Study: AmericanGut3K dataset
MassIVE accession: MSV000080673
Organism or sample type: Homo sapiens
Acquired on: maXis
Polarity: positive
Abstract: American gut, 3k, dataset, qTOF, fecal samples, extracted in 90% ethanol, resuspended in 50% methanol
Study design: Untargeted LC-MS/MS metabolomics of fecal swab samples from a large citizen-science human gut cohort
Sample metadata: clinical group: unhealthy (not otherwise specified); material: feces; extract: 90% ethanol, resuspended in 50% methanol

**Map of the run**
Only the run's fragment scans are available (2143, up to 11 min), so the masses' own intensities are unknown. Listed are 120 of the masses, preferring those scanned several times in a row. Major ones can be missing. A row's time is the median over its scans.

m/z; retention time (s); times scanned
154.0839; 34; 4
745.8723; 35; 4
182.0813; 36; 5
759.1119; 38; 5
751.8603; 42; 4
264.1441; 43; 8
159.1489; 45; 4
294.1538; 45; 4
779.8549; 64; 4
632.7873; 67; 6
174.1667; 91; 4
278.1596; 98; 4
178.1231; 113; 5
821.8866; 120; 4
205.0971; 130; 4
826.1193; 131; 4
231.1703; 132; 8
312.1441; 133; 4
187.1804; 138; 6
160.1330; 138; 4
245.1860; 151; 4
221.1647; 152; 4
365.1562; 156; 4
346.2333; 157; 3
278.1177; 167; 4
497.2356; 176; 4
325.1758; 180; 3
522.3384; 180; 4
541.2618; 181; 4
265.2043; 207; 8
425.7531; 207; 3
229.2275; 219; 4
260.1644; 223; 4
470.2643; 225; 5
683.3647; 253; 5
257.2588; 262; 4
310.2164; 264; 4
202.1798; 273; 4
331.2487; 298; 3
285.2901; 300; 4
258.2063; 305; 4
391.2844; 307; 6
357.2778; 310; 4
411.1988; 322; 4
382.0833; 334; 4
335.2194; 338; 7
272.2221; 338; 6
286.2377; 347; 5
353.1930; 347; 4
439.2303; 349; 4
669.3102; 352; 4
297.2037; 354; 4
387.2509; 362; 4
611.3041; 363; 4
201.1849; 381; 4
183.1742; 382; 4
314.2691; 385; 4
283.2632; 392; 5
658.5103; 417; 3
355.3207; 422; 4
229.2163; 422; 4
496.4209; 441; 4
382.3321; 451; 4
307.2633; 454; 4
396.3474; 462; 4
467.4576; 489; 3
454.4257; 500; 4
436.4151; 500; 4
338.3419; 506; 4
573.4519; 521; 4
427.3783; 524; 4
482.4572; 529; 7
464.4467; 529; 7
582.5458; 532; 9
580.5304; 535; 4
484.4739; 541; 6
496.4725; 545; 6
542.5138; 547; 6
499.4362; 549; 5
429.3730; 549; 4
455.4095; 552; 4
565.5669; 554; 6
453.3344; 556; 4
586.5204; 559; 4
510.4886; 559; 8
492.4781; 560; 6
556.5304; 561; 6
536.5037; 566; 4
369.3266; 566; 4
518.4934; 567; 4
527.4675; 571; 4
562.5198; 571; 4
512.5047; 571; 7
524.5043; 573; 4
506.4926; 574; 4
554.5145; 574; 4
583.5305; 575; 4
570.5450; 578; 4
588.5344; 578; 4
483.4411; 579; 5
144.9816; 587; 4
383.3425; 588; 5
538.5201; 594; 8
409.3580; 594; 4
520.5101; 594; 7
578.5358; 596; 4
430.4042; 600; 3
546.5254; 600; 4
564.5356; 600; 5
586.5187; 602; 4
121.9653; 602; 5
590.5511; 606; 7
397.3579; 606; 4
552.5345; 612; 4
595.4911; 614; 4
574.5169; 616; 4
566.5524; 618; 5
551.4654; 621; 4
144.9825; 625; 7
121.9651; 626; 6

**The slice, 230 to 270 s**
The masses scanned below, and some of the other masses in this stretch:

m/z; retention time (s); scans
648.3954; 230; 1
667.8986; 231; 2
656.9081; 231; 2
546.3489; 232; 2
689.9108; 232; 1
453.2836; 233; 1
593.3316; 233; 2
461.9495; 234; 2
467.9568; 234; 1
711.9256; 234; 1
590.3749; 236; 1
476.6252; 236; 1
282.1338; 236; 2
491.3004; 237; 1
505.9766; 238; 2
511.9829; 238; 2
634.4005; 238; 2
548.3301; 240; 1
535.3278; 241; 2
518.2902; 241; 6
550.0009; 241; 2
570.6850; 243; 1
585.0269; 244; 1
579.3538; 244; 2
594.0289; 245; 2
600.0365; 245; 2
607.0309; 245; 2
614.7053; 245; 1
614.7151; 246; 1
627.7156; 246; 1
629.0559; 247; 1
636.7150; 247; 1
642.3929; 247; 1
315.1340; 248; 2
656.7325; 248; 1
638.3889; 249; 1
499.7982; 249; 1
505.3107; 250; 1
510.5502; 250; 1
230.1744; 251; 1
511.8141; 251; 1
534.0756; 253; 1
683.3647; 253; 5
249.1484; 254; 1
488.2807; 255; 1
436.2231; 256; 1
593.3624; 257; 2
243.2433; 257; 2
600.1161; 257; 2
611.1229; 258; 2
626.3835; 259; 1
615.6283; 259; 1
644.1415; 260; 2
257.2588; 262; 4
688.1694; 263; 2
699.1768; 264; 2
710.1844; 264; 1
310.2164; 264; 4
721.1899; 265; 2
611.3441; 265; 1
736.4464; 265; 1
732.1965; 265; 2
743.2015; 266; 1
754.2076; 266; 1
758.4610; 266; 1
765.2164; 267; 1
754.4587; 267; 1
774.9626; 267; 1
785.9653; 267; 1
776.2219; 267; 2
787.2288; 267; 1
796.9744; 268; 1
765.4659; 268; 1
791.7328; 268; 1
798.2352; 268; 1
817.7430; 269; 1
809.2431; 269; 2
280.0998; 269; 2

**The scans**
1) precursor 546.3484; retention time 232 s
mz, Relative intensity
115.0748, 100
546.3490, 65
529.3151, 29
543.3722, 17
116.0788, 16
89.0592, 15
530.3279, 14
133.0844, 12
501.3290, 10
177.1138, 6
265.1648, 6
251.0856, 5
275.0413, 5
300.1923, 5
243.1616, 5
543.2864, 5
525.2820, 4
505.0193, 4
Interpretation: The ion is C24H52NO12+.
Annotated peaks: m/z 546.3490 precursor; m/z 265.1648 C12H25O6+; m/z 115.0748 C6H11O2+; m/z 89.0592 C4H9O2+

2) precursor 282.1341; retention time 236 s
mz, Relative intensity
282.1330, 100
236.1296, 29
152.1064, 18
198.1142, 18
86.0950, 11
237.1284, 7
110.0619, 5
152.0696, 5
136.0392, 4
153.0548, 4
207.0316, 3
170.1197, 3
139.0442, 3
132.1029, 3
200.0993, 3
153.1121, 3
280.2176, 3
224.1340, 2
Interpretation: Small ions: 152.1064 C9H14NO+. Formula: undetermined. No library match.

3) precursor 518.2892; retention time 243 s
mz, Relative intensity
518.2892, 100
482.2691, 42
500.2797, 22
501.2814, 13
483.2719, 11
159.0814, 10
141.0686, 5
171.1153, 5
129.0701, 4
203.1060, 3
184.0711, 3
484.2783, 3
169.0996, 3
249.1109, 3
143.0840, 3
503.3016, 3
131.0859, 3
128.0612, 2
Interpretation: Best ion formula, uncertain: C27H45NNaO5S+. This ion alone may not settle the call.
Annotated peaks: m/z 518.2892 precursor; m/z 500.2797 C27H43NNaO4S+; m/z 249.1109 C14H17O4+; m/z 203.1060 C13H15O2+; m/z 141.0686 C11H9+; m/z 131.0859 C10H11+; m/z 129.0701 C10H9+

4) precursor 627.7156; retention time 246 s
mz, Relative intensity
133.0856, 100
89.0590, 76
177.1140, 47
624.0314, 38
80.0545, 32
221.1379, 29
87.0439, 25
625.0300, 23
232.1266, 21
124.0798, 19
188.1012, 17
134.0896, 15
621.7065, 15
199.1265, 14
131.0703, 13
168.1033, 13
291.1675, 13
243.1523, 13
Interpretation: Small ions: 133.0856 C6H13O3+, 131.0703 C6H11O3+, 89.0590 C4H9O2+, 87.0439 C4H7O2+. Often a marker: 133.0856 (polyethylene glycol unit), 89.0590 (polyethylene glycol unit); isomers are possible. Formula: undetermined. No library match.

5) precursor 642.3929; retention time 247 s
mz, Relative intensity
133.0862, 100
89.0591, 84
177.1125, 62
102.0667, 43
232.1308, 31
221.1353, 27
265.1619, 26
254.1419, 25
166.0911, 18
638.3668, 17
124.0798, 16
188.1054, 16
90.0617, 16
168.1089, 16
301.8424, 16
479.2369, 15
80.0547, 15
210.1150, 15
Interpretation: Small ions: 89.0591 C4H9O2+. Often a marker: 89.0591 (polyethylene glycol unit); isomers are possible. Formula: undetermined. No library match.

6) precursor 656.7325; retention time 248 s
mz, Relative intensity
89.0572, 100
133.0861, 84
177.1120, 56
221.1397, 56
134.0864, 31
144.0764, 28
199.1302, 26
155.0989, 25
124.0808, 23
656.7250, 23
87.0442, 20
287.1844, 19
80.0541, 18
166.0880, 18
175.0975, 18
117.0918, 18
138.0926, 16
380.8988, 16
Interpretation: Small ions: 144.0764 C5H10N3O2+, 133.0861 C6H13O3+, 87.0442 C4H7O2+. Often a marker: 133.0861 (polyethylene glycol unit); isomers are possible. Formula: undetermined. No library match.

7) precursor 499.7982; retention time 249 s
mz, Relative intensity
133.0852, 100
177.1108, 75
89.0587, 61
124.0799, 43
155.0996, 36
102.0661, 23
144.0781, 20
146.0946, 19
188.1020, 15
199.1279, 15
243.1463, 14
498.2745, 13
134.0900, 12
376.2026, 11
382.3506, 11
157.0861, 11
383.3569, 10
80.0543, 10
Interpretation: Small ions: 133.0852 C6H13O3+, 102.0661 C3H8N3O+. Often a marker: 133.0852 (polyethylene glycol unit); isomers are possible. Formula: undetermined. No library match.

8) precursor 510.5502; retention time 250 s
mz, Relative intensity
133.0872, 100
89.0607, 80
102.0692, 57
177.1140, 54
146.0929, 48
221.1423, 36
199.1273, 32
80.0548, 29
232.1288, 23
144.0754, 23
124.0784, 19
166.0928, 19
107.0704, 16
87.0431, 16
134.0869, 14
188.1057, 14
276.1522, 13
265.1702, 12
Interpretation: Small ions: 107.0704 C4H11O3+. Formula: undetermined. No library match.

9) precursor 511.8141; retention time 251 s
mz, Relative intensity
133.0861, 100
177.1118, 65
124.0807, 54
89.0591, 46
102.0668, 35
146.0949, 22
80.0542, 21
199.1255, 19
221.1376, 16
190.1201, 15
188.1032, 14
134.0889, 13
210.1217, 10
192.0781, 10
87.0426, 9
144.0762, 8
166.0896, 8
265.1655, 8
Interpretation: Small ions: 144.0762 C5H10N3O2+, 133.0861 C6H13O3+, 89.0591 C4H9O2+. Often a marker: 133.0861 (polyethylene glycol unit), 89.0591 (polyethylene glycol unit); isomers are possible. Formula: undetermined. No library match.

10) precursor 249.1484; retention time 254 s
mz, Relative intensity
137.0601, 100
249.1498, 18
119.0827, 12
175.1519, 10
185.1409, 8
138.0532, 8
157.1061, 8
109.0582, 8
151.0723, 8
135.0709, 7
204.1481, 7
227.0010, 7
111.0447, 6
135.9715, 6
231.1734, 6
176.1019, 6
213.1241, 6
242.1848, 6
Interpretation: C15H21O3+; most likely C15H20O3 as [M+H]+. No structure assigned.
Annotated peaks: m/z 249.1498 precursor; m/z 137.0601 C8H9O2+; m/z 111.0447 C6H7O2+

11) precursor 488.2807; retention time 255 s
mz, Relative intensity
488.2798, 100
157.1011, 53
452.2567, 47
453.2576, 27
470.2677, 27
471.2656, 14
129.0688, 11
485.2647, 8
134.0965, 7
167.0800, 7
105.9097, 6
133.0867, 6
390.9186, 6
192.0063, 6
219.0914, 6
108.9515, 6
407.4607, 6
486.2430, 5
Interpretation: Small ions: 157.1011 C12H13+, 134.0965 C9H12N+. Formula: undetermined. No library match.

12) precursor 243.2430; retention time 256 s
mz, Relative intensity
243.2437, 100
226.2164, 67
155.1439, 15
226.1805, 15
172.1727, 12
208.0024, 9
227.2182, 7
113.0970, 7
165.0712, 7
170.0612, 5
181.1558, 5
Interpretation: C14H31N2O+; most likely C14H30N2O as [M+H]+. No structure assigned. A better scan would help confirm this.
Annotated peaks: m/z 243.2437 precursor; m/z 226.2164 C14H28NO+

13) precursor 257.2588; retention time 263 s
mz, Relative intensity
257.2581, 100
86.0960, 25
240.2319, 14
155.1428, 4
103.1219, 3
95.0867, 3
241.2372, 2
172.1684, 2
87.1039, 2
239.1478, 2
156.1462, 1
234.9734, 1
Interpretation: C15H33N2O+; most likely C15H32N2O as [M+H]+. No structure assigned. A better scan would help confirm this.
Annotated peaks: m/z 257.2581 precursor; m/z 240.2319 C15H30NO+; m/z 172.1684 C10H22NO+; m/z 155.1428 C10H19O+; m/z 103.1219 C5H15N2+; m/z 86.0960 C5H12N+

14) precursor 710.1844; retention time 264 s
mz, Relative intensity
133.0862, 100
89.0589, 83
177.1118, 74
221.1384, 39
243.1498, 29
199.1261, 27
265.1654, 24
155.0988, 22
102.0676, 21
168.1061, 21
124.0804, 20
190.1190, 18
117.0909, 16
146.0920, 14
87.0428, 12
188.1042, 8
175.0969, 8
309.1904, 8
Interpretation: Small ions: 146.0920 C5H12N3O2+, 117.0909 C6H13O2+. Formula: undetermined. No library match.

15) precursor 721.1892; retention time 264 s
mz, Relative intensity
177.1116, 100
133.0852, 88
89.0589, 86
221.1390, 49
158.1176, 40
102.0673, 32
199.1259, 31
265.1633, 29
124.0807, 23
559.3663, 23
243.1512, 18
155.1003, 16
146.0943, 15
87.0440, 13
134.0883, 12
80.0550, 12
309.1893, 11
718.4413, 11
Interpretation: Small ions: 158.1176 C8H16NO2+, 133.0852 C6H13O3+, 87.0440 C4H7O2+. Often a marker: 133.0852 (polyethylene glycol unit); isomers are possible. Formula: undetermined. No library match.

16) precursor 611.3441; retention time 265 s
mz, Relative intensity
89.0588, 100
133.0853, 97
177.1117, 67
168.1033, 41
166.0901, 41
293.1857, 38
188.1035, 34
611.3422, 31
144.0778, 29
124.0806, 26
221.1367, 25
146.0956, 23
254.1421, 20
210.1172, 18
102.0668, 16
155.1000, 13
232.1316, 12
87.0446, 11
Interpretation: C33H47N4O7+; most likely C33H46N4O7 as [M+H]+. No structure assigned. A better scan would help confirm this.
Annotated peaks: m/z 611.3422 precursor; m/z 293.1857 C16H25N2O3+; m/z 232.1316 C12H16N4O+•; m/z 146.0956 C10H12N+; m/z 102.0668 C3H8N3O+; m/z 87.0446 C4H7O2+

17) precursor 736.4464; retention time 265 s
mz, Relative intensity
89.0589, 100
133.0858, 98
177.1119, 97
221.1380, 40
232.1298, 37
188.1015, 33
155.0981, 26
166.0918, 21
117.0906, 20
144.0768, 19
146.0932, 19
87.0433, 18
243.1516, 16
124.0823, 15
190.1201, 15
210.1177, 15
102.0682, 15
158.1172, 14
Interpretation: Small ions: 158.1172 C8H16NO2+, 144.0768 C5H10N3O2+, 133.0858 C6H13O3+, 117.0906 C6H13O2+. Often a marker: 133.0858 (polyethylene glycol unit); isomers are possible. Formula: undetermined. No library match.

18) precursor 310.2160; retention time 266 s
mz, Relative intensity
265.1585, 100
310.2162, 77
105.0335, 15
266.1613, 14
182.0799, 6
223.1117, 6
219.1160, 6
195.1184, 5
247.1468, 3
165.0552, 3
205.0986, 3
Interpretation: The ion is C21H28NO+. A better scan would help confirm this.
Annotated peaks: m/z 310.2162 precursor; m/z 265.1585 C19H21O+; m/z 223.1117 C16H15O+; m/z 105.0335 C7H5O+

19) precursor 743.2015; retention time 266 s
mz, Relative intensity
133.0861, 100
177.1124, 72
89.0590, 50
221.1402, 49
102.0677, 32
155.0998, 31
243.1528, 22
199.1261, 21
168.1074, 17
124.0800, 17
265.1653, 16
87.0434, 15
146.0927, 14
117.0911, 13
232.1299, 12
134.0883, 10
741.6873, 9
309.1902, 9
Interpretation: Small ions: 133.0861 C6H13O3+, 117.0911 C6H13O2+, 89.0590 C4H9O2+, 87.0434 C4H7O2+. Often a marker: 133.0861 (polyethylene glycol unit), 89.0590 (polyethylene glycol unit); isomers are possible. Formula: undetermined. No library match.

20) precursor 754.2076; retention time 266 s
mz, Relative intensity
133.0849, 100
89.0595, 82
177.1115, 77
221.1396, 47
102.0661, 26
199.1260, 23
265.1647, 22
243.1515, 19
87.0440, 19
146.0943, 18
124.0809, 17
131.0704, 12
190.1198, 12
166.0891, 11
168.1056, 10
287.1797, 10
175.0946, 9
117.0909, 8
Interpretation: Small ions: 117.0909 C6H13O2+, 102.0661 C3H8N3O+, 89.0595 C4H9O2+, 87.0440 C4H7O2+. Often a marker: 89.0595 (polyethylene glycol unit); isomers are possible. Formula: undetermined. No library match.

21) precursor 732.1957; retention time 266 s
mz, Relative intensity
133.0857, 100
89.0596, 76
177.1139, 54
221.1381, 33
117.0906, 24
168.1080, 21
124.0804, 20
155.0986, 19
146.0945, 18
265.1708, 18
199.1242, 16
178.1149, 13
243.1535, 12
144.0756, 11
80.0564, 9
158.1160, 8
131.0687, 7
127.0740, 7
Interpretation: Small ions: 133.0857 C6H13O3+, 117.0906 C6H13O2+, 89.0596 C4H9O2+. Often a marker: 133.0857 (polyethylene glycol unit), 89.0596 (polyethylene glycol unit); isomers are possible. Formula: undetermined. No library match.

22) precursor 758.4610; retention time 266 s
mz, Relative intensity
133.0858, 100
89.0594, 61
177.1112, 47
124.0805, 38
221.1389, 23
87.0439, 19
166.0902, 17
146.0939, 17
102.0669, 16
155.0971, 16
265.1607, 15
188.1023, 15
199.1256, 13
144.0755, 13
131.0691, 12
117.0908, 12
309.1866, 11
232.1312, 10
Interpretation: Small ions: 133.0858 C6H13O3+, 117.0908 C6H13O2+, 89.0594 C4H9O2+, 87.0439 C4H7O2+. Often a marker: 133.0858 (polyethylene glycol unit), 89.0594 (polyethylene glycol unit); isomers are possible. Formula: undetermined. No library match.

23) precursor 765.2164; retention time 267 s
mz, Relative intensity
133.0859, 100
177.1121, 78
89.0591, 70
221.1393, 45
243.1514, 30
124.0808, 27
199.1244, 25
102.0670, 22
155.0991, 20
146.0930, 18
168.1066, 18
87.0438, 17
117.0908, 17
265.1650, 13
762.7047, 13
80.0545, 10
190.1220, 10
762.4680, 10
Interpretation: Small ions: 133.0859 C6H13O3+, 117.0908 C6H13O2+, 89.0591 C4H9O2+, 87.0438 C4H7O2+. Often a marker: 133.0859 (polyethylene glycol unit), 89.0591 (polyethylene glycol unit); isomers are possible. Formula: undetermined. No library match.

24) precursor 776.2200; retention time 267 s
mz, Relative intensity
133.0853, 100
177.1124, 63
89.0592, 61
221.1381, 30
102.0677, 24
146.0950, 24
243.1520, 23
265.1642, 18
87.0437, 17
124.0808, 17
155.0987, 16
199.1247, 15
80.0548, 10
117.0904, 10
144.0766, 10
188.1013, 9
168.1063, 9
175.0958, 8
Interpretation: Small ions: 144.0766 C5H10N3O2+, 133.0853 C6H13O3+, 117.0904 C6H13O2+, 89.0592 C4H9O2+, 87.0437 C4H7O2+. Often a marker: 133.0853 (polyethylene glycol unit), 89.0592 (polyethylene glycol unit); isomers are possible. Formula: undetermined. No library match.

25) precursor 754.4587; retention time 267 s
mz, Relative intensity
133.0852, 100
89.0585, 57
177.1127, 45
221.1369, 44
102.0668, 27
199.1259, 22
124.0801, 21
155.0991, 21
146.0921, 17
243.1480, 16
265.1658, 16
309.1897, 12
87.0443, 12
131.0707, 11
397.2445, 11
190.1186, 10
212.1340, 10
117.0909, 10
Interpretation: Small ions: 146.0921 C5H12N3O2+, 133.0852 C6H13O3+, 117.0909 C6H13O2+, 87.0443 C4H7O2+. Often a marker: 133.0852 (polyethylene glycol unit); isomers are possible. Formula: undetermined. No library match.

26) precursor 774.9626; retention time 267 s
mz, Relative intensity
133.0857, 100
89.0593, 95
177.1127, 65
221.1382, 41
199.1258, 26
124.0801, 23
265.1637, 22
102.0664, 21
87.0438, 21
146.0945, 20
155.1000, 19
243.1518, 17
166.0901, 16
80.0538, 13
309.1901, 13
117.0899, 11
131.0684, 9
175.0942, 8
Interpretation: Small ions: 133.0857 C6H13O3+, 102.0664 C3H8N3O+, 89.0593 C4H9O2+, 87.0438 C4H7O2+. Often a marker: 133.0857 (polyethylene glycol unit), 89.0593 (polyethylene glycol unit); isomers are possible. Formula: undetermined. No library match.

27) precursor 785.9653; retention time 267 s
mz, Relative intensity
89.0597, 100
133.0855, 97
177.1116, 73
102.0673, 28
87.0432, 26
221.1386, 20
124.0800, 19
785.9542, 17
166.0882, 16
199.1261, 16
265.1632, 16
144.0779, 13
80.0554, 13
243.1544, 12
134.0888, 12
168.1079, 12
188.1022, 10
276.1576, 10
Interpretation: Small ions: 133.0855 C6H13O3+, 89.0597 C4H9O2+. Often a marker: 133.0855 (polyethylene glycol unit), 89.0597 (polyethylene glycol unit); isomers are possible. Formula: undetermined. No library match.

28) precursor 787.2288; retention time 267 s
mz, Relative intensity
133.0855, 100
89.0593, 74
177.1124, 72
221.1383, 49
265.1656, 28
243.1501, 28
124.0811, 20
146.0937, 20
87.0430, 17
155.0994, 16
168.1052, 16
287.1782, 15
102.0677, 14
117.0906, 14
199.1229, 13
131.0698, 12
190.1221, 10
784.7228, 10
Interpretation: Small ions: 133.0855 C6H13O3+, 131.0698 C6H11O3+, 117.0906 C6H13O2+, 89.0593 C4H9O2+. Often a marker: 133.0855 (polyethylene glycol unit), 89.0593 (polyethylene glycol unit); isomers are possible. Formula: undetermined. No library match.

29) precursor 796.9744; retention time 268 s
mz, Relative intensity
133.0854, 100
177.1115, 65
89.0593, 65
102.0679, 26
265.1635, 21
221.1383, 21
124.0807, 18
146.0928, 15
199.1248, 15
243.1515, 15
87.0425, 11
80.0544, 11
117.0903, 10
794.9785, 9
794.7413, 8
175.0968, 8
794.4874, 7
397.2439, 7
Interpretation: Small ions: 133.0854 C6H13O3+, 117.0903 C6H13O2+, 89.0593 C4H9O2+. Often a marker: 133.0854 (polyethylene glycol unit), 89.0593 (polyethylene glycol unit); isomers are possible. Formula: undetermined. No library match.

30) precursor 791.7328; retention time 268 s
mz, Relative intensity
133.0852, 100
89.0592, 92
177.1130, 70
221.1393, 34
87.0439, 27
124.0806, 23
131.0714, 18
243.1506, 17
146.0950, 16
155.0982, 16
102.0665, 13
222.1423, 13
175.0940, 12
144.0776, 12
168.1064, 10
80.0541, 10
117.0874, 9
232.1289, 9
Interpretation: Small ions: 133.0852 C6H13O3+, 89.0592 C4H9O2+, 87.0439 C4H7O2+. Often a marker: 133.0852 (polyethylene glycol unit), 89.0592 (polyethylene glycol unit); isomers are possible. Formula: undetermined. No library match.

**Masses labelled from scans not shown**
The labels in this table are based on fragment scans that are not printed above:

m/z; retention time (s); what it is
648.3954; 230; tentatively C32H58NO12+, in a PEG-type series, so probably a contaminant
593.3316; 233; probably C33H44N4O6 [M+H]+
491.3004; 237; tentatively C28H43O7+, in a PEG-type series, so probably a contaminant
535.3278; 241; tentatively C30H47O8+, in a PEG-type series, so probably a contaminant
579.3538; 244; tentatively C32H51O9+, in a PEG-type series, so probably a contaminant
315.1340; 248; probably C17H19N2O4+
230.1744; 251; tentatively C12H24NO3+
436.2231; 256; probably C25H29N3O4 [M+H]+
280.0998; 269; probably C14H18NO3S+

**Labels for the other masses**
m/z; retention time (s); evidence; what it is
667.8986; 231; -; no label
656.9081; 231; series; probably a PEG-type polymer or detergent, in a series 44.026 Da apart in neutral mass
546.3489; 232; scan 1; C24H52NO12+
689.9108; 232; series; probably a PEG-type polymer or detergent, in a series 44.026 Da apart in neutral mass
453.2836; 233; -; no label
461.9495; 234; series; probably a PEG-type polymer or detergent, in a series 44.026 Da apart in neutral mass
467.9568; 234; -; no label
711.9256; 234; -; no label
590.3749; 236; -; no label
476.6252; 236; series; probably a PEG-type polymer or detergent, in a series 44.026 Da apart in neutral mass
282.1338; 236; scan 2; no label
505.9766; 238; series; probably a PEG-type polymer or detergent, in a series 44.026 Da apart in neutral mass
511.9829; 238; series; probably a PEG-type polymer or detergent, in a series 44.026 Da apart in neutral mass
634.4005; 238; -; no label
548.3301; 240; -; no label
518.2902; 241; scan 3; tentatively C27H45NNaO5S+
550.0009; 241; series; probably a PEG-type polymer or detergent, in a series 44.026 Da apart in neutral mass
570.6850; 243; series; probably a PEG-type polymer or detergent, in a series 44.026 Da apart in neutral mass
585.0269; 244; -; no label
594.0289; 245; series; probably a PEG-type polymer or detergent, in a series 44.026 Da apart in neutral mass
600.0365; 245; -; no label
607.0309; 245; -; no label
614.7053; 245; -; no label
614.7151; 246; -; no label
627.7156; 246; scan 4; no label
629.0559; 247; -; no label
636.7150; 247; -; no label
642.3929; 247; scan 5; no label
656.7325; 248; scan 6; no label
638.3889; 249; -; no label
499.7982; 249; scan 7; no label
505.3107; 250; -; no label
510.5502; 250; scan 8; no label
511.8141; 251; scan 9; no label
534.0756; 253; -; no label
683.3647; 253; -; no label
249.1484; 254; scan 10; probably C15H20O3 [M+H]+
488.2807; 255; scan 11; no label
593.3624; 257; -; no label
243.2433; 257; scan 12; probably C14H30N2O [M+H]+
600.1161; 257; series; probably a PEG-type polymer or detergent, in a series 44.026 Da apart in neutral mass
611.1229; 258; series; probably a PEG-type polymer or detergent, in a series 44.026 Da apart in neutral mass
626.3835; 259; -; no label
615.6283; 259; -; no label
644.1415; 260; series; probably a PEG-type polymer or detergent, in a series 44.026 Da apart in neutral mass
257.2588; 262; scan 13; probably C15H32N2O [M+H]+
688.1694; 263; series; probably a PEG-type polymer or detergent, in a series 44.026 Da apart in neutral mass
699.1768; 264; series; probably a PEG-type polymer or detergent, in a series 44.026 Da apart in neutral mass
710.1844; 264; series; probably a PEG-type polymer or detergent, in a series 44.026 Da apart in neutral mass
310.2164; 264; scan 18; probably C21H28NO+
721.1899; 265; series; probably a PEG-type polymer or detergent, in a series 44.026 Da apart in neutral mass
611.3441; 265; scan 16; probably C33H46N4O7 [M+H]+
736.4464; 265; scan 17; no label
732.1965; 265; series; probably a PEG-type polymer or detergent, in a series 44.026 Da apart in neutral mass
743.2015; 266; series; probably a PEG-type polymer or detergent, in a series 44.026 Da apart in neutral mass
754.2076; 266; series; probably a PEG-type polymer or detergent, in a series 44.026 Da apart in neutral mass
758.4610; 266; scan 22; no label
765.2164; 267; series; probably a PEG-type polymer or detergent, in a series 44.026 Da apart in neutral mass
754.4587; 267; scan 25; no label
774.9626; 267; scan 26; no label
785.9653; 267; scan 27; no label
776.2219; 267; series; probably a PEG-type polymer or detergent, in a series 44.026 Da apart in neutral mass
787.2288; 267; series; probably a PEG-type polymer or detergent, in a series 44.026 Da apart in neutral mass
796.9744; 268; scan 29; no label
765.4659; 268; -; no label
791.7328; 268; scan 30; no label
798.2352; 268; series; probably a PEG-type polymer or detergent, in a series 44.026 Da apart in neutral mass
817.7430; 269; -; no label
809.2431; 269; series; probably a PEG-type polymer or detergent, in a series 44.026 Da apart in neutral mass